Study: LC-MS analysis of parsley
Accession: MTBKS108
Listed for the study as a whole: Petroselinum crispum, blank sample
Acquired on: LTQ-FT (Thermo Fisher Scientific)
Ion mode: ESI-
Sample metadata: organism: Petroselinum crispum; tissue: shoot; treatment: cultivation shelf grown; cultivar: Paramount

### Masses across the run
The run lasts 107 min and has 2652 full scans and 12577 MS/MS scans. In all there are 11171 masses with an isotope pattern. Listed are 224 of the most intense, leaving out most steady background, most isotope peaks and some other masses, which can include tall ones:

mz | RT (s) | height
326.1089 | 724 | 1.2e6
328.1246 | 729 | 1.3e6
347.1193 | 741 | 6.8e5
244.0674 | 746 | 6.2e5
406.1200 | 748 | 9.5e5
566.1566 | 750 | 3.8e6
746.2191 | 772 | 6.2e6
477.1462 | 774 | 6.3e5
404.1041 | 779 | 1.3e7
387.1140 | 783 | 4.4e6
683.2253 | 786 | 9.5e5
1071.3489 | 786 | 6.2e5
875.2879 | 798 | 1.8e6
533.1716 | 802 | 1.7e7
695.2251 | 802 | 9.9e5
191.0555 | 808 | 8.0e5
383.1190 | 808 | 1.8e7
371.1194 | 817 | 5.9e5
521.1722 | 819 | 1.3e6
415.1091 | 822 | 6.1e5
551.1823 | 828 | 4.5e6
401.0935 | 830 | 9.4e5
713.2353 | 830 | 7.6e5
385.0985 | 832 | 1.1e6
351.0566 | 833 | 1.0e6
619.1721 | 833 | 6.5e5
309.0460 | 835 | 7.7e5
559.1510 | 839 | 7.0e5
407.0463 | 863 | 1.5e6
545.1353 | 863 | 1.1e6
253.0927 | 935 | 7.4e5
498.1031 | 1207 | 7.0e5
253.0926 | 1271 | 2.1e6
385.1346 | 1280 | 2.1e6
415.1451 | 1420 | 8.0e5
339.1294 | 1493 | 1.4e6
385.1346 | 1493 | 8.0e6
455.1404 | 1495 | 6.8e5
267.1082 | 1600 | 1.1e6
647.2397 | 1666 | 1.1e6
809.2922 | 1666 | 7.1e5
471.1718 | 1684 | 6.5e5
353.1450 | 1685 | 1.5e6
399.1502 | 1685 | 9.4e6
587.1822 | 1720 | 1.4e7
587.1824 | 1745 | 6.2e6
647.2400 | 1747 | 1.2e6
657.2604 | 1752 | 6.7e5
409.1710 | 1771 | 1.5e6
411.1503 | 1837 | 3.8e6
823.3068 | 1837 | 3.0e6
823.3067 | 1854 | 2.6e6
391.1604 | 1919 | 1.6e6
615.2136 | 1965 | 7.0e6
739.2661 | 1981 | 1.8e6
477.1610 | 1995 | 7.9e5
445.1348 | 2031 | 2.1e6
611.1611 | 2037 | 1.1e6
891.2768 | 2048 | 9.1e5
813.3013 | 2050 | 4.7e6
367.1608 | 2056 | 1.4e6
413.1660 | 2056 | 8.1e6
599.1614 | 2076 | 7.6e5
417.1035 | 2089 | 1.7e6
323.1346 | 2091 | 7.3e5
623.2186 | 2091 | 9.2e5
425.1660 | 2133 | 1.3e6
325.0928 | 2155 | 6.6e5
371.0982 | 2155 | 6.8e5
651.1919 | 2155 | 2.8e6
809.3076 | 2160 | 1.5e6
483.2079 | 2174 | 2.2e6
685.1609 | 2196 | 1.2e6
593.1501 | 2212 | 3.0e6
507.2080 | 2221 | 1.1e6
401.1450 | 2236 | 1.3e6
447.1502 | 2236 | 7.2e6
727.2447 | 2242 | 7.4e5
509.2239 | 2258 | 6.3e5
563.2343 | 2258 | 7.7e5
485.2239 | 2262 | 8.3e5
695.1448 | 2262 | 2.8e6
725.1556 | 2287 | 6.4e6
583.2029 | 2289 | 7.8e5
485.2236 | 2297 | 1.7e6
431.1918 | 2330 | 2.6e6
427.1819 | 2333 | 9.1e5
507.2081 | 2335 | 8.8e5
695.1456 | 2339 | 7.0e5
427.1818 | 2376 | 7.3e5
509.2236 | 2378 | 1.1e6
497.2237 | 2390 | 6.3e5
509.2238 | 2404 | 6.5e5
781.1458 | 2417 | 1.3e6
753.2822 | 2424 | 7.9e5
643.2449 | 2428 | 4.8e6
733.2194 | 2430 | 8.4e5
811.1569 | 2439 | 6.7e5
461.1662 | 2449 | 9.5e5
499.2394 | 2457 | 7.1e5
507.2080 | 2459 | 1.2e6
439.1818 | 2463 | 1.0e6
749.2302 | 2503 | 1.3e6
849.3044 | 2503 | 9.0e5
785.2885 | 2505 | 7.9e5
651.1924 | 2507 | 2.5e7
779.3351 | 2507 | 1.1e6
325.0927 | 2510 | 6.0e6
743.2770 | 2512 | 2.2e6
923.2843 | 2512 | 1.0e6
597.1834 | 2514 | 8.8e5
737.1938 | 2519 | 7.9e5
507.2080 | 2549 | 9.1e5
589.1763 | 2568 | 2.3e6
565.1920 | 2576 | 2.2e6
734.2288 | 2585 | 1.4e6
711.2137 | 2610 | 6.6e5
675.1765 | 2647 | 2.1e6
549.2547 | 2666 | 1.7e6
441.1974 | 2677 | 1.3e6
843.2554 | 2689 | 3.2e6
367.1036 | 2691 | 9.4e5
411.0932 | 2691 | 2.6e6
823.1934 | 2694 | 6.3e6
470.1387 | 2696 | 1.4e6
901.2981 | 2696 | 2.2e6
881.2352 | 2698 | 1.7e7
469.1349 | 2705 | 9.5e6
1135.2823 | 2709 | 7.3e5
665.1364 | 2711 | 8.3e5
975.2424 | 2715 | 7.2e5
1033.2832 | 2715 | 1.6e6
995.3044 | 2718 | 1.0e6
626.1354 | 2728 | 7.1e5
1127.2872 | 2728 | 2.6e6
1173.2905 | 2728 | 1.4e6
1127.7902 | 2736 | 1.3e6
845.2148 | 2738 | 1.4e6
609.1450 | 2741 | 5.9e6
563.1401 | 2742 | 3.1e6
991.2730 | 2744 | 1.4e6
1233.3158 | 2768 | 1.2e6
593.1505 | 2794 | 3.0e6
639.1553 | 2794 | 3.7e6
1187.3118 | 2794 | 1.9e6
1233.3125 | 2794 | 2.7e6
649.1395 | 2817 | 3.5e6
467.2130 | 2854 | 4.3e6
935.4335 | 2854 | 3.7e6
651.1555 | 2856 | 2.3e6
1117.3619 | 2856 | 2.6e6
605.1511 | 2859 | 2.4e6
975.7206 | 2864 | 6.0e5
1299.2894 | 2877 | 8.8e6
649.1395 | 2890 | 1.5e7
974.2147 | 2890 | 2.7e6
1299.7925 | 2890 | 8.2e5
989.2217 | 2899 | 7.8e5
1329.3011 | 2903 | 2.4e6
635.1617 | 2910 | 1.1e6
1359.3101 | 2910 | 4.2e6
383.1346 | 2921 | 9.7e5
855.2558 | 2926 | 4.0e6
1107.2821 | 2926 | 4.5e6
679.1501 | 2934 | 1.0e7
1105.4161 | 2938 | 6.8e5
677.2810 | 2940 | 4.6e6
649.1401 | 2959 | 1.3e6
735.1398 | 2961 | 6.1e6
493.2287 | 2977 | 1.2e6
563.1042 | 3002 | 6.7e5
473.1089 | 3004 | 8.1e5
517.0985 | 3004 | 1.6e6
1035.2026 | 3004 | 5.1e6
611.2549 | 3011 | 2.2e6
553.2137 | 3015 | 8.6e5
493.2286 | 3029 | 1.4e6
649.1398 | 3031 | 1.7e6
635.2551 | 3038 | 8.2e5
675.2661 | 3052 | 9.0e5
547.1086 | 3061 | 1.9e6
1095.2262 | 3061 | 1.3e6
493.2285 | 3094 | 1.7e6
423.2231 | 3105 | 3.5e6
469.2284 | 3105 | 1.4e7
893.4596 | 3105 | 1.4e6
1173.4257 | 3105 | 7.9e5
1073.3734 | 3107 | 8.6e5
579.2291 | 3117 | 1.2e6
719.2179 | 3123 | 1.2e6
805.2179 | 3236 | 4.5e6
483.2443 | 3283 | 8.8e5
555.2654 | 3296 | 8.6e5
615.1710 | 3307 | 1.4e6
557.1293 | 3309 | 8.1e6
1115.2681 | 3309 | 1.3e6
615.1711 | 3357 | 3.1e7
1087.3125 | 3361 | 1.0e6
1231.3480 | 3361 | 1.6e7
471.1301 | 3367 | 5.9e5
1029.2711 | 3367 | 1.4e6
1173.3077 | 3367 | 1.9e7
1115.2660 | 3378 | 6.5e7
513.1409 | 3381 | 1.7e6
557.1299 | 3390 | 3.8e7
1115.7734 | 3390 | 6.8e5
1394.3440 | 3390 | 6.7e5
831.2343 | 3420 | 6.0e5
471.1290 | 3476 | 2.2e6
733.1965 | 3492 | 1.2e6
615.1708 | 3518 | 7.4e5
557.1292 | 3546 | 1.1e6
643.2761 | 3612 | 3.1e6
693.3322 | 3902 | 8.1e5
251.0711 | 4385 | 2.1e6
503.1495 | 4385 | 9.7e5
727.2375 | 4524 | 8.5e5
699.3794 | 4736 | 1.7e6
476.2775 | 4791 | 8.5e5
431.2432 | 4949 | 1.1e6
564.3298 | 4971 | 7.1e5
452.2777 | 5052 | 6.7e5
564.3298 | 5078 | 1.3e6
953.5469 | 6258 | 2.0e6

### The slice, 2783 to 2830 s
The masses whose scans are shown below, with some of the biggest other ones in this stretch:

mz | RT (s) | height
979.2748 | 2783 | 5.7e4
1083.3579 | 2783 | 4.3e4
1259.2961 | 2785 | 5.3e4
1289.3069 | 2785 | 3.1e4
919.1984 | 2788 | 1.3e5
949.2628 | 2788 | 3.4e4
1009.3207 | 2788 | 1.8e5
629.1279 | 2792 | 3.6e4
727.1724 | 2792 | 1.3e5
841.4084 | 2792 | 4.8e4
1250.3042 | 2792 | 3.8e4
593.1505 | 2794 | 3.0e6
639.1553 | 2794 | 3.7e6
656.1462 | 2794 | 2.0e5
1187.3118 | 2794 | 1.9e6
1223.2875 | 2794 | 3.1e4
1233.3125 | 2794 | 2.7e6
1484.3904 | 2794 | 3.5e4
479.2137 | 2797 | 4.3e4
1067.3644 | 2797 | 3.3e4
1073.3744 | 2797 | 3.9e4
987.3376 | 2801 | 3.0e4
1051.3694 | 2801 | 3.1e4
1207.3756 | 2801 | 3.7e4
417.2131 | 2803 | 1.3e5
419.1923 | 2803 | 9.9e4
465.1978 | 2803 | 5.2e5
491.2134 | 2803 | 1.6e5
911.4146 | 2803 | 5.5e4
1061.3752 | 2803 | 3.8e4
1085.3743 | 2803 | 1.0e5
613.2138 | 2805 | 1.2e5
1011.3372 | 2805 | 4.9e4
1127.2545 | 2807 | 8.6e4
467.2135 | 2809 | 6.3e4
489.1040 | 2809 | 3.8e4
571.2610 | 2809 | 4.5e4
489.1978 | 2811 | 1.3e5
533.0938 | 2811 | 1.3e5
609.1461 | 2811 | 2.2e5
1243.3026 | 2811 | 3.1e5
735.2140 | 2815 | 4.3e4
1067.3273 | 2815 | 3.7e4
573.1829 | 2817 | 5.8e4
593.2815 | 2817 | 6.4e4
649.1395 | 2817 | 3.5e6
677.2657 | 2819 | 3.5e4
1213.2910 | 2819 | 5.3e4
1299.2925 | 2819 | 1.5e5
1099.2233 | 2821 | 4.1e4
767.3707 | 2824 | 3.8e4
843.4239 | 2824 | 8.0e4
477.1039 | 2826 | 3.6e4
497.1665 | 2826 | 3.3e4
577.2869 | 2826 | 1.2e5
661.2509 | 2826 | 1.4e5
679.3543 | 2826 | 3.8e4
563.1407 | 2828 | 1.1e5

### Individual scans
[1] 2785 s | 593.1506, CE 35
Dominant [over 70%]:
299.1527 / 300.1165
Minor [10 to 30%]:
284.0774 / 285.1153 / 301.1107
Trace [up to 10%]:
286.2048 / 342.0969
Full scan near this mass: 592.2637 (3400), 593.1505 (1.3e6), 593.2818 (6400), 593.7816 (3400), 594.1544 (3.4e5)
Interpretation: Best ion formula, uncertain: C27H29O15-. Another ion of the same compound would help confirm this.

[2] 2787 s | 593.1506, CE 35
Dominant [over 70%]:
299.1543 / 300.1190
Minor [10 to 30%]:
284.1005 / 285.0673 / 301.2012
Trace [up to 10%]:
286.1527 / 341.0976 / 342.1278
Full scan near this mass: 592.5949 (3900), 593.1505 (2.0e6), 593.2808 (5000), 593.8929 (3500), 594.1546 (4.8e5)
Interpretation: Best ion formula, uncertain: C27H29O15-. Another ion of the same compound would help confirm this. Much of the strong signal is not assigned to this ion.

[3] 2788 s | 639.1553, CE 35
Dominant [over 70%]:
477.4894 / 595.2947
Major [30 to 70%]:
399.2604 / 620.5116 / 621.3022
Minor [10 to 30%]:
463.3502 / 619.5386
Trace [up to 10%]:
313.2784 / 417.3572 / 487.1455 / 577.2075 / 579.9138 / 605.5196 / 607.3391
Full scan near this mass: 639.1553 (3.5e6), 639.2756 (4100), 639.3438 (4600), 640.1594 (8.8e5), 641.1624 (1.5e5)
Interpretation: Elutes with scan 1, and the two masses fit one molecule, C27H30O15, as [M-H]- there and [M+HCOO]- here. The ion is then C28H31O17-.

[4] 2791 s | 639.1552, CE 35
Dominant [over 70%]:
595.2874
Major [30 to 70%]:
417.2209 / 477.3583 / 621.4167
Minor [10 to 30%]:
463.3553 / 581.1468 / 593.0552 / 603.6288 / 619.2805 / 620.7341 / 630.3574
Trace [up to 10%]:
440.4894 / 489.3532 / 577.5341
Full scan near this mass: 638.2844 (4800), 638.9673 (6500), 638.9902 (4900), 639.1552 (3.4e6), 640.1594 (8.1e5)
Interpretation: Comes out with scan 1, and the two masses fit one molecule, C27H30O15, as [M-H]- there and [M+HCOO]- here. So this ion is probably C28H31O17-.

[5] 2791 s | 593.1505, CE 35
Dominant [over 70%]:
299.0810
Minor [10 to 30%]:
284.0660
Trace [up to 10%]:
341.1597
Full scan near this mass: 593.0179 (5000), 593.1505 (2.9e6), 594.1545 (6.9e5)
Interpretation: Best ion formula, uncertain: C27H29O15-. Another ion of the same compound would help confirm this. Much of the strong signal is not assigned to this ion.

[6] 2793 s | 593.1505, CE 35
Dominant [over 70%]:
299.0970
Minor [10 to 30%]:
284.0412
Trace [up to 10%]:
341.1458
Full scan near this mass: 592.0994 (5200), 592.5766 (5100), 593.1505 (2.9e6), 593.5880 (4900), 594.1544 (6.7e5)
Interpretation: Best ion formula, uncertain: C27H29O15-. Another ion of the same compound would help confirm this.

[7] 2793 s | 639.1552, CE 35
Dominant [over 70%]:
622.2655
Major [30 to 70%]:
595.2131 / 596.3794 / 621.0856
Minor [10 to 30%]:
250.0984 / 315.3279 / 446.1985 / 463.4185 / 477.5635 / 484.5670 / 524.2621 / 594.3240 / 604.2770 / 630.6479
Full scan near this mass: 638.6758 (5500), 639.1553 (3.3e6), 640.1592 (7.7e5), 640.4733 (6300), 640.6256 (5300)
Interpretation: Comes out with scan 1, and the two masses fit one molecule, C27H30O15, as [M-H]- there and [M+HCOO]- here. The ion is then C28H31O17-.

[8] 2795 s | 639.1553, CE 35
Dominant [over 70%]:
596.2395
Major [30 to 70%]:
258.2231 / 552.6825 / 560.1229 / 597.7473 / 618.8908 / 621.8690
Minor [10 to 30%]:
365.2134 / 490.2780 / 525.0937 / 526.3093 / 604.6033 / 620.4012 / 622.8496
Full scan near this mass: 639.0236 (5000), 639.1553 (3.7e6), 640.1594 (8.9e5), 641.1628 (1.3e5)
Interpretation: Appears at about the same time as scan 1, and the two masses fit one molecule, C27H30O15, as [M-H]- there and [M+HCOO]- here. The ion is then C28H31O17-.

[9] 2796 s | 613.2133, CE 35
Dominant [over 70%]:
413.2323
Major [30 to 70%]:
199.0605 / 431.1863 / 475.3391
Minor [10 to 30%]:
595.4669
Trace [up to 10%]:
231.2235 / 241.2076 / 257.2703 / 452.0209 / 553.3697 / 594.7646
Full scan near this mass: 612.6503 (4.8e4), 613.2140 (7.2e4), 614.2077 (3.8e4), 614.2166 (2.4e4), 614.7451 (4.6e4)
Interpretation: Best ion formula, uncertain: C28H37O15-. The spectrum may be mixed.
Fragment ions: m/z 431.1863 C27H27O5- | m/z 413.2323 C25H33O5- loss of C3H4O10 | m/z 199.0605 C9H11O5-

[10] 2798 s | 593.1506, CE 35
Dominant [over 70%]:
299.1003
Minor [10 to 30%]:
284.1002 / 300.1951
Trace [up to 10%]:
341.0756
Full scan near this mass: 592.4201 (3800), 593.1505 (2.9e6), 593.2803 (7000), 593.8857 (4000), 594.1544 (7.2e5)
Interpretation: Best ion formula, uncertain: C27H29O15-. This scan alone may not settle the call.

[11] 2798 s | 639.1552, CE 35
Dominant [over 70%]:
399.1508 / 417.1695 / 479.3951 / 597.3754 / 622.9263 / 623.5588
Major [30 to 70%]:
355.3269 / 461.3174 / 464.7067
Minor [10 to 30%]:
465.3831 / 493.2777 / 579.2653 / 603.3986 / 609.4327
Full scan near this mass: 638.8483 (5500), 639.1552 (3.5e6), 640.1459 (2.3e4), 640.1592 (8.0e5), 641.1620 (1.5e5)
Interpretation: This mass peaks at the same time as that of scan 1, and the two masses fit one molecule, C27H30O15, as [M-H]- there and [M+HCOO]- here. So this ion is probably C28H31O17-.

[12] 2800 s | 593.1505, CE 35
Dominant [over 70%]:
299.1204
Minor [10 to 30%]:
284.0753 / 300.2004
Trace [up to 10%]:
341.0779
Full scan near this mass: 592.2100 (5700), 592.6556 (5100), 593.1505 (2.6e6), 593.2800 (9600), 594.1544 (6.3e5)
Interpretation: Best ion formula, uncertain: C27H29O15-. Another ion of the same compound would help confirm this. Much of the strong signal is not assigned to this ion.

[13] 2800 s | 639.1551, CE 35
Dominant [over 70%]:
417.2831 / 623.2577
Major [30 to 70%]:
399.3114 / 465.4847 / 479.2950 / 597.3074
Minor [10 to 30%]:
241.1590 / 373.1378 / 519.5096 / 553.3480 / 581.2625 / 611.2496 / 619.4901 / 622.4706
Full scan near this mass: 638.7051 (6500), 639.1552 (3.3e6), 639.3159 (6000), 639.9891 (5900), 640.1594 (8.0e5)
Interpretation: This mass peaks at the same time as that of scan 1, and the two masses fit one molecule, C27H30O15, as [M-H]- there and [M+HCOO]- here. So this ion is probably C28H31O17-.

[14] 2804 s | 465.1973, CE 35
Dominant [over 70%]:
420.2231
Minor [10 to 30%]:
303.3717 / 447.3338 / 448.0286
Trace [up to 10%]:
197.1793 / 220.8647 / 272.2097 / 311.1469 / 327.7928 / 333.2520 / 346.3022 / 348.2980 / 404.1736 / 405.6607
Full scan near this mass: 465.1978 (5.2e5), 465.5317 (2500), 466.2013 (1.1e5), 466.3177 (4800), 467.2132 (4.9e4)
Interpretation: Formula: undetermined. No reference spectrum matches.

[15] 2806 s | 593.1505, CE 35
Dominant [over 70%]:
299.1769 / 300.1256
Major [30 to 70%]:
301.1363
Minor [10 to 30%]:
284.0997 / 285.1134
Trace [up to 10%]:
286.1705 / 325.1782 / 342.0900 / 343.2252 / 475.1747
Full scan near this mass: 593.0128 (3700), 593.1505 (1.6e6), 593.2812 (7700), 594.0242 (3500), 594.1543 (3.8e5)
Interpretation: Best ion formula, uncertain: C27H29O15-. Another ion of the same compound would help confirm this. Much of the strong signal is not assigned to this ion.

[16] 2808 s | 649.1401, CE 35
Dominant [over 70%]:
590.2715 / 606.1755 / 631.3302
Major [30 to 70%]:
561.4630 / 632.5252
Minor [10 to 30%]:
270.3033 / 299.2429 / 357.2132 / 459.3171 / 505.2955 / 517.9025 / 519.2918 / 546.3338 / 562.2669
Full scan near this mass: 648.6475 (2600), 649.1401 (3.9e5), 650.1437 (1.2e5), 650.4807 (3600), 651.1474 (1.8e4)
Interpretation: Best ion formula, uncertain: C29H29O17-. Much of the strong signal is not assigned to this ion.

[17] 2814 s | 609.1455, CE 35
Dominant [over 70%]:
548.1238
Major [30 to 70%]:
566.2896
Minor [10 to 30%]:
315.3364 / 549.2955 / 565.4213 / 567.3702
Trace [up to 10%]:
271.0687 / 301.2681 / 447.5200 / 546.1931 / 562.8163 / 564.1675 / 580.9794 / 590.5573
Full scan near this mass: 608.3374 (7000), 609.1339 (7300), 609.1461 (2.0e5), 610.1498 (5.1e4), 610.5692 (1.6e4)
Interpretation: Best ion formula, uncertain: C27H29O16-. Much of the strong signal is not assigned to this ion.

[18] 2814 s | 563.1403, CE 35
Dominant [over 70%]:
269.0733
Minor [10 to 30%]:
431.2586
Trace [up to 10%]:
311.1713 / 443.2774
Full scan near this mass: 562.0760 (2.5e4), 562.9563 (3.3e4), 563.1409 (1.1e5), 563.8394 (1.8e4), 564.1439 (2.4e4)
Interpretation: Composition C26H27O14-; not identified further. This scan alone may not settle the call. Much of the strong signal is not assigned to this ion.

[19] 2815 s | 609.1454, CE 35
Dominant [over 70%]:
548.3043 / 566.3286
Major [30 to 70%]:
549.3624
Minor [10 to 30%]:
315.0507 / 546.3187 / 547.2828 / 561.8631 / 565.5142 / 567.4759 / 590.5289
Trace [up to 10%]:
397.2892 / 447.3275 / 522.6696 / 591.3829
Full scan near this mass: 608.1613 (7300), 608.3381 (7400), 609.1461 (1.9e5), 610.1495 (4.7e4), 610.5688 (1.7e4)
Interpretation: Best ion formula, uncertain: C27H29O16-. Much of the strong signal is not assigned to this ion.

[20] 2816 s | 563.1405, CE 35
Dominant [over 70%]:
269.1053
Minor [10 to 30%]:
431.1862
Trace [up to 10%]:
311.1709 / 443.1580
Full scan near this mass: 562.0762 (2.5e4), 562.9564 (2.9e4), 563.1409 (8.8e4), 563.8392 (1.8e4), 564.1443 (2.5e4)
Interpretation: Composition C26H27O14-; not identified further. This scan alone may not settle the call.

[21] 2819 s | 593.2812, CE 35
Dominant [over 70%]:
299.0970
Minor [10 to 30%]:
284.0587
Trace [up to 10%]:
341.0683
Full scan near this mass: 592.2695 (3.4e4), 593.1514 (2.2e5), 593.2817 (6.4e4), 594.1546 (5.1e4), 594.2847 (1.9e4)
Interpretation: Ranked ion formulas (unconfirmed): C31H47O7P2- 0.26. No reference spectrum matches. The spectrum may be mixed.

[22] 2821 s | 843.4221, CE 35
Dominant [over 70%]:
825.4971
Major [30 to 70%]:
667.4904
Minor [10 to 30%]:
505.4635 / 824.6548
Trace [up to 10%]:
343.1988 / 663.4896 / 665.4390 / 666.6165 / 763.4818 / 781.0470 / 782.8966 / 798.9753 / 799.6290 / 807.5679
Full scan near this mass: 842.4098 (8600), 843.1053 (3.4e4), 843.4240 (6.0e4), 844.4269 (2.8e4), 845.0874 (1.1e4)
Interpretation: Best ion formula, uncertain: C38H67O20-. Much of the strong signal is not assigned to this ion.

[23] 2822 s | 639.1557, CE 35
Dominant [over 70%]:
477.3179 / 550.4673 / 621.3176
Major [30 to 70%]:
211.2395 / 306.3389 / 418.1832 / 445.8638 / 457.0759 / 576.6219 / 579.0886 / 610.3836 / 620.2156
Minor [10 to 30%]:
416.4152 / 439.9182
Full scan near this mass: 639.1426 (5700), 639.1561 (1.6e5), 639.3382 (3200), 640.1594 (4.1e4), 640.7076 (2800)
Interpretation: This mass peaks at the same time as that of scan 1, and the two masses fit one molecule, C27H30O15, as [M-H]- there and [M+HCOO]- here. The ion is then C28H31O17-.

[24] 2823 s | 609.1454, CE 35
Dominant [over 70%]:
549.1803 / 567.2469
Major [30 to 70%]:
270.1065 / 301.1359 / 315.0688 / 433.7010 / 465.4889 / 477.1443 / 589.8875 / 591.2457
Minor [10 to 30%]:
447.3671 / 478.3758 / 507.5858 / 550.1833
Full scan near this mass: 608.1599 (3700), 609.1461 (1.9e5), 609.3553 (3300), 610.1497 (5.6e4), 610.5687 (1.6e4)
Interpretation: Composition C27H29O16-; not identified further. This scan alone may not settle the call. Much of the strong signal is not assigned to this ion.

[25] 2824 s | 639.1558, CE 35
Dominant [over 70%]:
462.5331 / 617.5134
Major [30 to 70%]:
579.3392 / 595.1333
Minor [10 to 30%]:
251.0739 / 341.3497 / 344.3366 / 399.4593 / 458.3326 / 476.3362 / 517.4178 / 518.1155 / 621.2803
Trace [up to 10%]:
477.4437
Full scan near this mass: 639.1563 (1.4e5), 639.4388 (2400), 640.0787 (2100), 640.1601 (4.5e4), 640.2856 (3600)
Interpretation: This mass peaks at the same time as that of scan 1, and the two masses fit one molecule, C27H30O15, as [M-H]- there and [M+HCOO]- here. So this ion is probably C28H31O17-.

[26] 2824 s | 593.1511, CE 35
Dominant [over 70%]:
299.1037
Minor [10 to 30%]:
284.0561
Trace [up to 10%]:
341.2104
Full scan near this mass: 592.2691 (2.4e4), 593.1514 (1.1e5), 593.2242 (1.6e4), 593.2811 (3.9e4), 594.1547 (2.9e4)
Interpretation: Best ion formula, uncertain: C27H29O15-. This scan alone may not settle the call. Much of the strong signal is not assigned to this ion.

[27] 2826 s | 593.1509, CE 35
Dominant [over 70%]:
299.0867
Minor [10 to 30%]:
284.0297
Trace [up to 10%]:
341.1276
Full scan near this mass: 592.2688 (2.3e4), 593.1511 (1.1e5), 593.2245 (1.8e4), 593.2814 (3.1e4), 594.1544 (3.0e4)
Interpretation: Best ion formula, uncertain: C27H29O15-.

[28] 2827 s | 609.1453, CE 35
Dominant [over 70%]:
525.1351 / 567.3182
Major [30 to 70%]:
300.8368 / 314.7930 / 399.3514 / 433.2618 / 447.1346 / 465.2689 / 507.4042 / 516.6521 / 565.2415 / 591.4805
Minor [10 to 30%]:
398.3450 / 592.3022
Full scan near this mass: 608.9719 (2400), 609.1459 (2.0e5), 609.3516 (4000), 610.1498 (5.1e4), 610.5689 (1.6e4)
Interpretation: Best ion formula, uncertain: C27H29O16-. Much of the strong signal is not assigned to this ion.

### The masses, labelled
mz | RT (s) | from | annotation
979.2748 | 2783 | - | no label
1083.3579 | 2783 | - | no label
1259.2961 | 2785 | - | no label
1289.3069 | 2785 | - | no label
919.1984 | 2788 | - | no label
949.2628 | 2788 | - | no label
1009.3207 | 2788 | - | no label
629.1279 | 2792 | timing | probably [M+Cl]- of the molecule that gives 639.1553 (tentatively C27H30O15)
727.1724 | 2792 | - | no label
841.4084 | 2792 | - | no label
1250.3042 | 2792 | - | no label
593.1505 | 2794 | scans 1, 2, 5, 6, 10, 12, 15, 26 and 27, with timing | probably [M-H]- of the molecule that gives 639.1553 (tentatively C27H30O15)
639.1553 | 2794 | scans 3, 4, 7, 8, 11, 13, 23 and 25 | tentatively C28H31O17- (the spectrum may be mixed), which with 593.1505, 629.1279 and 656.1462 fits [M+HCOO]- of C27H30O15
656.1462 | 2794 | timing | probably [M+NO3]- of the molecule that gives 639.1553 (tentatively C27H30O15)
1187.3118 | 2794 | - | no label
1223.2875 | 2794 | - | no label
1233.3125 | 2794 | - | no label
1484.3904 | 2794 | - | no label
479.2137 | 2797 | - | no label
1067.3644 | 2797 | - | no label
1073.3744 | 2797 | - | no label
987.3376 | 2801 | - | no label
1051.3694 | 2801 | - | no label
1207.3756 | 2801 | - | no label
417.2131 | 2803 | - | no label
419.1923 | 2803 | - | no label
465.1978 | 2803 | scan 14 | no label
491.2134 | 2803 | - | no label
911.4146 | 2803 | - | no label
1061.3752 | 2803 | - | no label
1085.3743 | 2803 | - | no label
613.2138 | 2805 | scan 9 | tentatively C28H37O15- (the spectrum may be mixed)
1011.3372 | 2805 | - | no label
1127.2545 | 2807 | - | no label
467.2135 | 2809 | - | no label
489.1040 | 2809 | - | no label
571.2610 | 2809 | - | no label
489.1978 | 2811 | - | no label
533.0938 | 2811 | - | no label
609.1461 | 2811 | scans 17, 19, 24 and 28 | tentatively C27H29O16- (the spectrum may be mixed)
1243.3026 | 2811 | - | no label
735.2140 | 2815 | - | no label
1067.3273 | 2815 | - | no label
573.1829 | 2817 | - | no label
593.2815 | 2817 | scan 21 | no label
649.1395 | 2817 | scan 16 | tentatively C29H29O17- (the spectrum may be mixed)
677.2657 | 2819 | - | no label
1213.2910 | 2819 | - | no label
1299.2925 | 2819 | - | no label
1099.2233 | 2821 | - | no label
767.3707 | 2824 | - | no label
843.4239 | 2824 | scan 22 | tentatively C38H67O20- (the spectrum may be mixed)
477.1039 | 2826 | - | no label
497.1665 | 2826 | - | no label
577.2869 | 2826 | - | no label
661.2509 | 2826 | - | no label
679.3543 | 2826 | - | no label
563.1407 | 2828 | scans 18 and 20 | probably C26H27O14- (the spectrum may be mixed)

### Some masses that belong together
- At 2794 s, 4 masses probably come from one molecule, C27H30O15: 639.1553 [M+HCOO]-, 593.1505 [M-H]-, 629.1279 [M+Cl]- and 656.1462 [M+NO3]-.